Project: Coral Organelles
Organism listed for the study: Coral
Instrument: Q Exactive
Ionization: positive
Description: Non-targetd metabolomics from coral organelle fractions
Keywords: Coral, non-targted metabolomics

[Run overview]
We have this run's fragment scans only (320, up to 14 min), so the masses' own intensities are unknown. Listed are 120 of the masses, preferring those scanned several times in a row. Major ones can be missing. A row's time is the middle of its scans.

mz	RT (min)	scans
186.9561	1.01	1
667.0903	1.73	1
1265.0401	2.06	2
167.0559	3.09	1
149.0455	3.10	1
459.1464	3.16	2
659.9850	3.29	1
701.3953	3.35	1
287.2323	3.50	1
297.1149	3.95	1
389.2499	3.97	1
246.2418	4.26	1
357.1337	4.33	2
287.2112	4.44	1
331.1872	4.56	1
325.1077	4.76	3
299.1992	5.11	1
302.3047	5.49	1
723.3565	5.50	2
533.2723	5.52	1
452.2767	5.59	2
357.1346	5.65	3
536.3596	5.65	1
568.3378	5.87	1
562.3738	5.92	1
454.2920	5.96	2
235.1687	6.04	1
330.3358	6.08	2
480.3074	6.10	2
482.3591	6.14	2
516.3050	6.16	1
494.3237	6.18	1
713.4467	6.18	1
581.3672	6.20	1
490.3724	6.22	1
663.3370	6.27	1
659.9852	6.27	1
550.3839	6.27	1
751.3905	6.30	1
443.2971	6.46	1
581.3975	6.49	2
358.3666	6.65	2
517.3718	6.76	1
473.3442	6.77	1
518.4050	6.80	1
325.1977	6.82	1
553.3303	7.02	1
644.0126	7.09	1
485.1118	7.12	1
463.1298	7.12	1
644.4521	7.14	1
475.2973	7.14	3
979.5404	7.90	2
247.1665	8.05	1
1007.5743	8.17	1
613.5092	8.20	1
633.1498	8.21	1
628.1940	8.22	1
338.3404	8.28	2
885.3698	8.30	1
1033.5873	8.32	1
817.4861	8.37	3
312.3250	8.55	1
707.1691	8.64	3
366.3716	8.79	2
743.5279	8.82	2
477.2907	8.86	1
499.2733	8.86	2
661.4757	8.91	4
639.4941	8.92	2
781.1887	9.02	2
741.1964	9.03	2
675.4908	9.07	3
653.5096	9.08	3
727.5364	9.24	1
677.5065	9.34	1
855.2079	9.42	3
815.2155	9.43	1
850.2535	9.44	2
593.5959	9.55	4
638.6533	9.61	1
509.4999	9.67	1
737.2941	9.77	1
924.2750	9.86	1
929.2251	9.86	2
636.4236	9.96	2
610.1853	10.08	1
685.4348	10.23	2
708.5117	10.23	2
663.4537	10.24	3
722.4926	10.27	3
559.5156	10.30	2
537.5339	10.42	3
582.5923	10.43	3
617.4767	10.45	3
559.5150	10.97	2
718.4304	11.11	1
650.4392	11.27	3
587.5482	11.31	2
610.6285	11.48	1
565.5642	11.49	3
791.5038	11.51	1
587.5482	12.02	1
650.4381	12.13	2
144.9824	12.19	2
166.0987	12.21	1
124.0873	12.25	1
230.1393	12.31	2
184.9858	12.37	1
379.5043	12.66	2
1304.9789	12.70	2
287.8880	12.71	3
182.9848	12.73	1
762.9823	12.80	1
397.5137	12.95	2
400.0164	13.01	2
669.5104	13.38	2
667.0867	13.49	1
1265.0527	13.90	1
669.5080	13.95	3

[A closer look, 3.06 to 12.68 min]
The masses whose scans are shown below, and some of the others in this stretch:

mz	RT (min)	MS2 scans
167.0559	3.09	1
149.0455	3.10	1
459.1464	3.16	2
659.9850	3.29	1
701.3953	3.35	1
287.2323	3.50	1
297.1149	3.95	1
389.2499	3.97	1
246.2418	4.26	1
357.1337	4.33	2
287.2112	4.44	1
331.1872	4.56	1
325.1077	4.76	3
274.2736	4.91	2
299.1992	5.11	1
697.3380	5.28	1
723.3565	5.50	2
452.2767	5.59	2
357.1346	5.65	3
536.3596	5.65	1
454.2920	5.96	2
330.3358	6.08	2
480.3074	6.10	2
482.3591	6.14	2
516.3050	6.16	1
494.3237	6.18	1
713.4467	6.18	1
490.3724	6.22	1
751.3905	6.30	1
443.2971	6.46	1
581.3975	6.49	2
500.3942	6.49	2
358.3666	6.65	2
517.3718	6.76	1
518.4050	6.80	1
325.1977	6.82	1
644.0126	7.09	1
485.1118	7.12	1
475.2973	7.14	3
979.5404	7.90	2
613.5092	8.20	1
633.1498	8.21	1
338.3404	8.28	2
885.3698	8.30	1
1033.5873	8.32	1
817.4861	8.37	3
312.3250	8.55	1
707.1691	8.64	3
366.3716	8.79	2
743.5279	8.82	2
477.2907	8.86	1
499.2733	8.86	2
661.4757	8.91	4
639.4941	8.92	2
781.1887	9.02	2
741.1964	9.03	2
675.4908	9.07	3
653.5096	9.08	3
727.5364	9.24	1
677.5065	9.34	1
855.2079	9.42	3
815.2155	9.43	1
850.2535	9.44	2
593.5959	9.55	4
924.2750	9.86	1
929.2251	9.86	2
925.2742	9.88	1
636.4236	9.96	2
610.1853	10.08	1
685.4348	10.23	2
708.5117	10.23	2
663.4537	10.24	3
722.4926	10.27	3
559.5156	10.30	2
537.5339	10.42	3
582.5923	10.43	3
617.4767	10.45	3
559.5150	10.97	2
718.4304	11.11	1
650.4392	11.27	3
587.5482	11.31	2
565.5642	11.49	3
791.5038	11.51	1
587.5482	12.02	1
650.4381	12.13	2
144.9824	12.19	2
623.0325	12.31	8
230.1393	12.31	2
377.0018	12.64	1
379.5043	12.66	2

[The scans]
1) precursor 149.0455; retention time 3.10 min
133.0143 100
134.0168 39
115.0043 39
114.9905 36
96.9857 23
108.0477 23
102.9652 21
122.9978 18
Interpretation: Tentative composition C6H13S2+. A better scan would help confirm this. Much of the strong signal is not assigned to this ion.

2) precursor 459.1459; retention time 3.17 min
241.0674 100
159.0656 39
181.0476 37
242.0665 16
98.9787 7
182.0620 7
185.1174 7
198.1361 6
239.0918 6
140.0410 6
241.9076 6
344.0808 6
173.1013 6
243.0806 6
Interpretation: Composition C18H28NaO12+; not identified further.

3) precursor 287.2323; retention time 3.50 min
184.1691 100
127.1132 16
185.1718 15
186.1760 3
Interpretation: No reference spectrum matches. Tentative formulas, best first: C15H31N2O3+, score 0.14.

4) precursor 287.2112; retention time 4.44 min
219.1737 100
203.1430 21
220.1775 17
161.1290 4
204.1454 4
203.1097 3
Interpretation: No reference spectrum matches. Tentative formulas, best first: C18H27N2O+, score 0.39.

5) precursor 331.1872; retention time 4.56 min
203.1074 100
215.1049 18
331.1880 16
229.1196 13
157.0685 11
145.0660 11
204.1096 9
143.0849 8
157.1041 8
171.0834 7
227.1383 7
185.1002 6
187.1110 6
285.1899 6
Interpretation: Tentative composition C18H28NaO4+. A better scan would help confirm this. Confidence 0.78.
Fragment ions:
- 331.1880 = precursor
- 229.1196 = C13H18NaO2+
- 215.1049 = C12H16NaO2+
- 203.1074 = C13H15O2+
- 187.1110 = C13H15O+
- 143.0849 = C11H11+

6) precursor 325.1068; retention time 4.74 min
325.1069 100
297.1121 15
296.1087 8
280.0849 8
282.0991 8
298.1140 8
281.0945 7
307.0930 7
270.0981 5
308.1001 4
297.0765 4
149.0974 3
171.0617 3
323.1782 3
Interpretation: Tentative composition C19H17O5+. A better scan would help confirm this.

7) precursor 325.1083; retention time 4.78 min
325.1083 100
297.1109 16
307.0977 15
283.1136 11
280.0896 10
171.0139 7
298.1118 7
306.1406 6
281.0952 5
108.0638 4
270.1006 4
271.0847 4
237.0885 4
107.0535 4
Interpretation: Tentative composition C19H17O5+. A better scan would help confirm this.

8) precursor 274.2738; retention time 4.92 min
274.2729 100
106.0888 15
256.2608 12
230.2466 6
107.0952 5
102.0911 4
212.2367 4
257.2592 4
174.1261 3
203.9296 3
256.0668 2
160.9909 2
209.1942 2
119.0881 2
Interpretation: Tentative composition C16H36NO2+.

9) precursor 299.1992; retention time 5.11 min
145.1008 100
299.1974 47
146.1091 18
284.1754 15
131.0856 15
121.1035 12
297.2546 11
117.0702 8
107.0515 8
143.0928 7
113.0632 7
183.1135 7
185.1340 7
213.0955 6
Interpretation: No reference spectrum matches. No formula scored well. Low-mass fragments fit 145.1008 C11H13+, 131.0856 C10H11+, 117.0702 C9H9+.

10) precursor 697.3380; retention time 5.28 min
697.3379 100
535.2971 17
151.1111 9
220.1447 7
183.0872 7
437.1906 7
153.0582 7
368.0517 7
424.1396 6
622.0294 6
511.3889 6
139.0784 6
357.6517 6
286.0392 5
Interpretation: Tentative composition C33H54NaO14+. A better scan would help confirm this.

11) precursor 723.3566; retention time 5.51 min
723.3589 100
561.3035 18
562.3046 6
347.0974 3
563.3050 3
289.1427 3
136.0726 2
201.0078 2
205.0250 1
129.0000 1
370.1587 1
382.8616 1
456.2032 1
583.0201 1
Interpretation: Tentative composition C35H56NaO14+. Confidence 0.56.
Fragment ions:
- 723.3589 = precursor
- 561.3035 = C29H46NaO9+
- 347.0974 = C14H19O10+
- 289.1427 = C17H21O4+

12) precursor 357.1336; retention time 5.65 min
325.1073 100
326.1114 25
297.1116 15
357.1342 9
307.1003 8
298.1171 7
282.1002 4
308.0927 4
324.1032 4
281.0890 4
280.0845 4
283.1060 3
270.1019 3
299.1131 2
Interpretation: Tentative composition C20H21O6+. A better scan would help confirm this. Confidence 0.78.
Fragment ions:
- 357.1342 = precursor
- 325.1073 = C19H17O5+ (loss of CH4O)
- 297.1116 = C18H17O4+ (loss of C2H4O2)

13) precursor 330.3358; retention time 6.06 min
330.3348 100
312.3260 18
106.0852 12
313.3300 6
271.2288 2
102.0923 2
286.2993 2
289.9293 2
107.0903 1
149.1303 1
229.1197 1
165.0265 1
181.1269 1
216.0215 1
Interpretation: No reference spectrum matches. No formula scored well. Precursor loses H2O to 312.3260.

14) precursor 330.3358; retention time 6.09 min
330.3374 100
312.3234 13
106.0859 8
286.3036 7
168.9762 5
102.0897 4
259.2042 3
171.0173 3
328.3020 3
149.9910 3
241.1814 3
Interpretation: Tentative composition C20H44NO2+. A better scan would help confirm this.

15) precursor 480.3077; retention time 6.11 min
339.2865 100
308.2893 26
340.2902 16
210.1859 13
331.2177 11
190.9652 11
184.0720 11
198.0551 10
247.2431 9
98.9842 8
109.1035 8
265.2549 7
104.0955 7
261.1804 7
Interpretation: Tentative composition C23H47NO7P+.

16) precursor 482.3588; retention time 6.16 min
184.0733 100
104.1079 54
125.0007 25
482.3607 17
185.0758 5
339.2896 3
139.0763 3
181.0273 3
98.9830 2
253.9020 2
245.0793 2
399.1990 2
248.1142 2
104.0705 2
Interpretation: Likely the lipid LPC O-16:0 (C24H52NO6P, [M+H]+). Confidence 0.73.
Fragment ions:
- 482.3607 = precursor
- 184.0733 = C5H15NO4P+
- 125.0007 = C2H6O4P+
- 104.1079 = C5H14NO+

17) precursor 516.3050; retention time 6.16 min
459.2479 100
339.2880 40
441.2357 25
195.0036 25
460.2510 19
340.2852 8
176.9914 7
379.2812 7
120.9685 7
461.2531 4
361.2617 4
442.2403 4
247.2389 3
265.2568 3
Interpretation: Likely the lipid LPE 19:1 (C24H48NO7P, [M+Na]+). A better scan would help confirm this. Confidence 0.73.
Fragment ions:
- 459.2479 = C21H41NaO7P+ (loss of C3H7N)
- 379.2812 = C21H40NaO4+
- 340.2852 = C20H38NO3+
- 339.2880 = C19H40NaO3+
- 195.0036 = C3H9NaO6P+
- 120.9685 = C2H2O4P+

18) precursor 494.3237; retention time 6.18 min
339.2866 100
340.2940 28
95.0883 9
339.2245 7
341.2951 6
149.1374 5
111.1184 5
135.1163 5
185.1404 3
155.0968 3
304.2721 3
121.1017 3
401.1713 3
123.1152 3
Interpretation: Comes out with scan 17, and together they fit one molecule, C24H48NO7P, as [M+Na]+ there and [M+H]+ here. So this ion is probably C24H49NO7P+.

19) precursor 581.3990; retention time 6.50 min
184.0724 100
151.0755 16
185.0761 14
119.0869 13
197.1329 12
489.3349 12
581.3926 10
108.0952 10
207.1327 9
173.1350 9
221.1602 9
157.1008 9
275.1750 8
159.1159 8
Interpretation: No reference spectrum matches. No formula scored well. Low-mass fragments fit 157.1008 C12H13+.

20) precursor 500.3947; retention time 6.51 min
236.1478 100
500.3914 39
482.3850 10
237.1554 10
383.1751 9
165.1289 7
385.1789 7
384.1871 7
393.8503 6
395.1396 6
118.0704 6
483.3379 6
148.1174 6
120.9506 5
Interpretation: Tentative composition C28H54NO6+.

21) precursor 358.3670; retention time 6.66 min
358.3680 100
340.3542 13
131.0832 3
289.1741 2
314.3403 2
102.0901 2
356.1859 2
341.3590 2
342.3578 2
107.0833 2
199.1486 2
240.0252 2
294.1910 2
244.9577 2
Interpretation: Composition C22H48NO2+; not identified further. A better scan would help confirm this.

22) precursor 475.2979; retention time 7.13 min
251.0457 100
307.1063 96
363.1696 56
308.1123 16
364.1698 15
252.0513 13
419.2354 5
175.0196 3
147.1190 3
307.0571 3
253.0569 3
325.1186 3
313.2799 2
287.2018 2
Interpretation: Composition C28H44O4P+; not identified further. A better scan would help confirm this.

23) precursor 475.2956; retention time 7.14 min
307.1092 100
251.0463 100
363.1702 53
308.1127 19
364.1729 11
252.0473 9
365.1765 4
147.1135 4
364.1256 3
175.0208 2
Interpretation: Tentatively bis(2,4-ditert-butylphenyl) hydrogen phosphate, CC(C)(C)c1ccc(OP(=O)(O)Oc2ccc(C(C)(C)C)cc2C(C)(C)C)c(C(C)(C)C)c1 (C28H43O4P, [M+H]+). A better scan would help confirm this. Confidence 0.51.
Fragment ions:
- 307.1092 = C16H20O4P+
- 251.0463 = C12H12O4P+
Structure candidates for C28H43O4P [M+H]+, most likely first:
- bis(2,4-ditert-butylphenyl) hydrogen phosphate, CC(C)(C)c1ccc(OP(=O)(O)Oc2ccc(C(C)(C)C)cc2C(C)(C)C)c(C(C)(C)C)c1 (51%)
- other (49%)

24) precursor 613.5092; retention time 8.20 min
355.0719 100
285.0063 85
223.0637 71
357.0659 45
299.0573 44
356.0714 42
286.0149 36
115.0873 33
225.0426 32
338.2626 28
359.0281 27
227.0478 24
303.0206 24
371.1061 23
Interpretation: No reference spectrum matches. No formula scored well. Low-mass fragments fit 115.0873 C5H11N2O+.

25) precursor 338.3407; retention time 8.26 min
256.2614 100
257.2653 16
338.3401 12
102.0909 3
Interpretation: Composition C22H44NO+; not identified further. A better scan would help confirm this.

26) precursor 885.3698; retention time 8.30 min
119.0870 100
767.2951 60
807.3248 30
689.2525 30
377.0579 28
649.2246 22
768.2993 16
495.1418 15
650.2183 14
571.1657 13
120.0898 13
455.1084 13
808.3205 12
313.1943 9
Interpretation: Tentative composition C53H59O8P2+.

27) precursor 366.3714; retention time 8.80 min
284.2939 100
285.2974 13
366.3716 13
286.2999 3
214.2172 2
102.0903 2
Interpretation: Likely N-cyclohexyloctadecanamide, CCCCCCCCCCCCCCCCCC(=O)NC1CCCCC1 or a close isomer (C24H47NO, [M+H]+). Confidence 0.77.
Fragment ions:
- 366.3716 = precursor
- 284.2939 = C18H38NO+ (loss of C6H10)

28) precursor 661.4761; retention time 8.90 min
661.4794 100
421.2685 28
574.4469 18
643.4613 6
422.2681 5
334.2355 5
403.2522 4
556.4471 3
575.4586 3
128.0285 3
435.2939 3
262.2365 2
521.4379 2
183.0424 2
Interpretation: Likely formula C36H66N2O7 ([M+Na]+, ion C36H66N2NaO7+). Confidence 0.74.
Fragment ions:
- 661.4794 = precursor
- 422.2681 = C24H38O6+•
- 334.2355 = C18H33NNaO3+
Structure candidates for C36H66N2O7 [M+Na]+, most likely first:
- CC(C)CCCCCCCC=CCCC(=O)OC(CCCCCCCCCCC(C)C)CC(=O)NCC(=O)NC(CO)C(=O)O (43%)
- other (57%)

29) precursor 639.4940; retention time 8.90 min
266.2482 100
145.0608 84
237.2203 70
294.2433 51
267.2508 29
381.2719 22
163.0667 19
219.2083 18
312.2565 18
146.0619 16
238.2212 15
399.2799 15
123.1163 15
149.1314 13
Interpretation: Comes out with scan 28, and the two masses fit one molecule, C36H66N2O7, as [M+Na]+ there and [M+H]+ here. The ion is then C36H67N2O7+.
Fragment ions:
- 312.2565 = C21H32N2+•
- 294.2433 = C18H32NO2+
- 266.2482 = C17H32NO+
- 145.0608 = C5H9N2O3+
- 123.1163 = C9H15+
Structure candidates for C36H66N2O7 [M+H]+, most likely first:
- CC(C)CCCCCCCC=CCCC(=O)OC(CCCCCCCCCCC(C)C)CC(=O)NCC(=O)NC(CO)C(=O)O (27%)
- CCCCCC=CCCCCCCCC(=O)OC(CCCCCCCC)CCCCCCC(=O)NCC(=O)NC(CO)C(=O)O (10%)
- other (63%)

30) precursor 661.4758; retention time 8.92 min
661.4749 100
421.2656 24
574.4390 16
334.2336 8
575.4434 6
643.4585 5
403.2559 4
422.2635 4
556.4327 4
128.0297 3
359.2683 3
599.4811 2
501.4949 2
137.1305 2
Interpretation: Tentative composition C36H66N2NaO7+.

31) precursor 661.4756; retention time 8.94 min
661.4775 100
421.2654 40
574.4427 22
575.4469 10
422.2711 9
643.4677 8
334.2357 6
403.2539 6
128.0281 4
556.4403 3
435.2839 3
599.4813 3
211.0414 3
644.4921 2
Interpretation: Likely formula C36H66N2O7 ([M+Na]+, ion C36H66N2NaO7+).

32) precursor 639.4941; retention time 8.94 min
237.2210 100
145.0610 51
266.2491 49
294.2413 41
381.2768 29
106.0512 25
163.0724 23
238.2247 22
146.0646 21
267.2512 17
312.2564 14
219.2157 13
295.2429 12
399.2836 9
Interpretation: Appears at about the same time as scan 28, and the two masses fit one molecule, C36H66N2O7, as [M+Na]+ there and [M+H]+ here. So this ion is probably C36H67N2O7+.
Fragment ions:
- 312.2564 = C21H32N2+•
- 266.2491 = C17H32NO+
- 237.2210 = C16H29O+
- 163.0724 = C5H11N2O4+
- 145.0610 = C5H9N2O3+
Structure candidates for C36H66N2O7 [M+H]+, most likely first:
- CC(C)CCCCCCCC=CCCC(=O)OC(CCCCCCCCCCC(C)C)CC(=O)NCC(=O)NC(CO)C(=O)O (27%)
- CCCCCC=CCCCCCCCC(=O)OC(CCCCCCCC)CCCCCCC(=O)NCC(=O)NC(CO)C(=O)O (10%)
- other (63%)

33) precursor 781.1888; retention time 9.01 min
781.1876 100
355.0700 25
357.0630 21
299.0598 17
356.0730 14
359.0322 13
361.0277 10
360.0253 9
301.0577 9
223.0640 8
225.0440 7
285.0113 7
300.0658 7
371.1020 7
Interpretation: Likely siloxane background ion. Confidence 0.95.

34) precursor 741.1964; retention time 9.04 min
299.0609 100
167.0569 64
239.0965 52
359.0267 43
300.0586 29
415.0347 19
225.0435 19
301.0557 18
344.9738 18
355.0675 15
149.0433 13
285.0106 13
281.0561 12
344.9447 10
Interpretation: Likely siloxane background ion. Confidence 0.95.

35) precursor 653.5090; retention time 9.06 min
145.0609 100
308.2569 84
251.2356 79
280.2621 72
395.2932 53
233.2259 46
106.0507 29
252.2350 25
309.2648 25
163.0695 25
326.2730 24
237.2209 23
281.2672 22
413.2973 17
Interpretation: Composition C37H69N2O7+; not identified further. A better scan would help confirm this.

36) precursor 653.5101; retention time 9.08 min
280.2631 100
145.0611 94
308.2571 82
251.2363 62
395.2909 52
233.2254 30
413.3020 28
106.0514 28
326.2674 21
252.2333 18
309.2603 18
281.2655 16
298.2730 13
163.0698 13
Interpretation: [M+H]+ of C37H68N2O7; a weak lead is CCCCCC=CCCCCCCCC(=O)OC(CCCCCCCC)CCCCCCCC(=O)NCC(=O)NC(CO)C(=O)O or something close to it. Confidence 0.52.
Fragment ions:
- 413.3020 = C22H41N2O5+
- 395.2909 = C22H39N2O4+
- 280.2631 = C18H34NO+
- 252.2333 = C16H30NO+
- 251.2363 = C17H31O+
- 145.0611 = C5H9N2O3+

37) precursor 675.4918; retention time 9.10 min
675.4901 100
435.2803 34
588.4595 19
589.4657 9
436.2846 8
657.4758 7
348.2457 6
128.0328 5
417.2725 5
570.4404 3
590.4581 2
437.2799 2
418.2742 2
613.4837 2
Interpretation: Appears at about the same time as scan 36, and the two masses fit one molecule, C37H68N2O7, as [M+H]+ there and [M+Na]+ here. So this ion is probably C37H68N2NaO7+.

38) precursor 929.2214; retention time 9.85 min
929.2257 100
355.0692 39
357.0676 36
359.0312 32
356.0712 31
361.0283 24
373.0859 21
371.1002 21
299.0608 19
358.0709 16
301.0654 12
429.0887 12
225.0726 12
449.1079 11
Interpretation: Likely siloxane background ion. A better scan would help confirm this. Confidence 0.90.

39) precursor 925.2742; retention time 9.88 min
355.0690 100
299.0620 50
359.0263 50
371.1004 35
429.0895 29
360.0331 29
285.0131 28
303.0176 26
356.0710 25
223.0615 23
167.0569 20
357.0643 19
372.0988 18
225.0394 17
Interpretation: Likely siloxane background ion. Confidence 0.95.

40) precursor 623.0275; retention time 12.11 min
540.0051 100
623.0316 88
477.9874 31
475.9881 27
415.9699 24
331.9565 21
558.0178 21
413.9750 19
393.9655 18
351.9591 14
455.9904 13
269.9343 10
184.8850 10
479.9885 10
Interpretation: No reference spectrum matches. Tentative formulas, best first: C15H21N4O19P2+, score 0.08.

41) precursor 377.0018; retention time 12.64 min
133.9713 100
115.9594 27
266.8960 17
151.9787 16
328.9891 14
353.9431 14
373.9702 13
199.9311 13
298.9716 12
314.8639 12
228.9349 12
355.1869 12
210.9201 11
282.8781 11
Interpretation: Likely inorganic or metal-containing ion. Confidence 0.65.

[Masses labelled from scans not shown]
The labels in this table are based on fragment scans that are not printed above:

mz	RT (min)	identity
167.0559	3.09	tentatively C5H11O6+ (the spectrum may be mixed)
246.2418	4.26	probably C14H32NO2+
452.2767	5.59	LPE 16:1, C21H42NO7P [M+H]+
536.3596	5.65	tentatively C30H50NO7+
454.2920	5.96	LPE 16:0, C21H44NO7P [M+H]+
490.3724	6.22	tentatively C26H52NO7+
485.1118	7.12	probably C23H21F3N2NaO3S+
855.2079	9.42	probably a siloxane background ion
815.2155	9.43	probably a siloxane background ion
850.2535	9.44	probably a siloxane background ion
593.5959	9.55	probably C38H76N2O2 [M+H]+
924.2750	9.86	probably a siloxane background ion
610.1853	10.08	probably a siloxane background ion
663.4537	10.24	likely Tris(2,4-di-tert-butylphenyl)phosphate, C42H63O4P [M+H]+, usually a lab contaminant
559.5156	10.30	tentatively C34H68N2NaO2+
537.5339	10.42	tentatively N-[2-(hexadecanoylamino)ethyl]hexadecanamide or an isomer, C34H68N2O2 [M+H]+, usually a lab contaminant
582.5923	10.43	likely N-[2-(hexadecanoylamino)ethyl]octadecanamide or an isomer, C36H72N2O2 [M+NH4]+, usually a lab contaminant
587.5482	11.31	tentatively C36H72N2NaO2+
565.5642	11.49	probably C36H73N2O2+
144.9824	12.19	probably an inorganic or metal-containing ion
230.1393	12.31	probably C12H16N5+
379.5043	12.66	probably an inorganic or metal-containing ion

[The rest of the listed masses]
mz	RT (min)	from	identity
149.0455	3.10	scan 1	tentatively C6H13S2+ (the spectrum may be mixed)
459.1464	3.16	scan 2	probably C18H28NaO12+
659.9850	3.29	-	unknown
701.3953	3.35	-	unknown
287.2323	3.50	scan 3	unknown
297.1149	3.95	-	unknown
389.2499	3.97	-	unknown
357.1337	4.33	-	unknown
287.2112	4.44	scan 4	unknown
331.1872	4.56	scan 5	tentatively C18H28NaO4+
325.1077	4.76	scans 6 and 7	tentatively C19H17O5+
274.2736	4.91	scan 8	tentatively C16H36NO2+
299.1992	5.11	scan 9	unknown
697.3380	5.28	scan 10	tentatively C33H54NaO14+
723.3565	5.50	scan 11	tentatively C35H56NaO14+
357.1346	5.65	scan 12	tentatively C20H21O6+
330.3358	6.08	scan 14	tentatively C20H44NO2+
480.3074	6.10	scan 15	tentatively C23H47NO7P+
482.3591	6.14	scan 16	likely LPC O-16:0, C24H52NO6P [M+H]+
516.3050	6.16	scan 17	likely LPE 19:1, C24H48NO7P [M+Na]+
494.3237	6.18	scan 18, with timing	probably [M+H]+ of the molecule that gives 516.3050 (likely LPE 19:1)
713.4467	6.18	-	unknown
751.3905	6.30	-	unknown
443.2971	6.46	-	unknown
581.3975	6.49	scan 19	unknown
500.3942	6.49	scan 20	tentatively C28H54NO6+
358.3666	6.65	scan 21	probably C22H48NO2+
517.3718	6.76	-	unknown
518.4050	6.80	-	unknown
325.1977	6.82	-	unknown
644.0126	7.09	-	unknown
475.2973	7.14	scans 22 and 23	tentatively bis(2,4-ditert-butylphenyl) hydrogen phosphate, C28H43O4P [M+H]+, usually a lab contaminant
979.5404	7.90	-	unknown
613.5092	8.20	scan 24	unknown
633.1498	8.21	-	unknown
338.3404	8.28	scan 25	probably C22H44NO+
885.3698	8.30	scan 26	tentatively C53H59O8P2+
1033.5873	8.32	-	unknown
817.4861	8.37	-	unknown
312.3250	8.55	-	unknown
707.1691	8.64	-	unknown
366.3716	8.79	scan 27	likely N-cyclohexyloctadecanamide or an isomer, C24H47NO [M+H]+, usually a lab contaminant
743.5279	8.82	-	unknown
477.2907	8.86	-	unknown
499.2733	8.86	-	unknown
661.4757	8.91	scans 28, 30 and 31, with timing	probably [M+Na]+ of the molecule that gives 639.4941 (C36H66N2O7)
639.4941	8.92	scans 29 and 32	probably C36H66N2O7 [M+H]+
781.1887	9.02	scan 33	probably a siloxane background ion
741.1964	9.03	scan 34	probably a siloxane background ion
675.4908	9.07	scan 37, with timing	probably [M+Na]+ of the molecule that gives 653.5096 (C37H68N2O7)
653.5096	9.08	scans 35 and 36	tentatively CCCCCC=CCCCCCCCC(=O)OC(CCCCCCCC)CCCCCCCC(=O)NCC(=O)NC(CO)C(=O)O or an isomer, C37H68N2O7 [M+H]+
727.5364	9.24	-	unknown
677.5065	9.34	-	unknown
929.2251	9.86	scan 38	probably a siloxane background ion
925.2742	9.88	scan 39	probably a siloxane background ion
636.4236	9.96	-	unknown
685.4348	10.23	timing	probably [M+Na]+ of the molecule that gives 663.4537 (likely Tris(2,4-di-tert-butylphenyl)phosphate), usually a lab contaminant
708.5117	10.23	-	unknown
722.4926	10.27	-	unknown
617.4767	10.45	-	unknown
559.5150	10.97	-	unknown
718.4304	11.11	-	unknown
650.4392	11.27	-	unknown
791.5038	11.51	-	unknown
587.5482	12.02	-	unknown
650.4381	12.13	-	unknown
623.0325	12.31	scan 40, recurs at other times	unknown (perhaps background, or a peak's tail)
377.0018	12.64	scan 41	probably an inorganic or metal-containing ion

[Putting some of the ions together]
- At 6.16 min, 2 masses probably come from one molecule, likely LPE 19:1 (C24H48NO7P): 516.3050 [M+Na]+ and 494.3237 [M+H]+.
- At 8.92 min, 2 masses probably come from one molecule, C36H66N2O7: 639.4941 [M+H]+ and 661.4757 [M+Na]+.
- At 9.08 min, 2 masses probably come from one molecule, tentatively CCCCCC=CCCCCCCCC(=O)OC(CCCCCCCC)CCCCCCCC(=O)NCC(=O)NC(CO)C(=O)O or an isomer (C37H68N2O7): 653.5096 [M+H]+ and 675.4908 [M+Na]+.
- At 10.24 min, 2 masses probably come from one molecule, likely Tris(2,4-di-tert-butylphenyl)phosphate (C42H63O4P), usually a lab contaminant: 663.4537 [M+H]+ and 685.4348 [M+Na]+.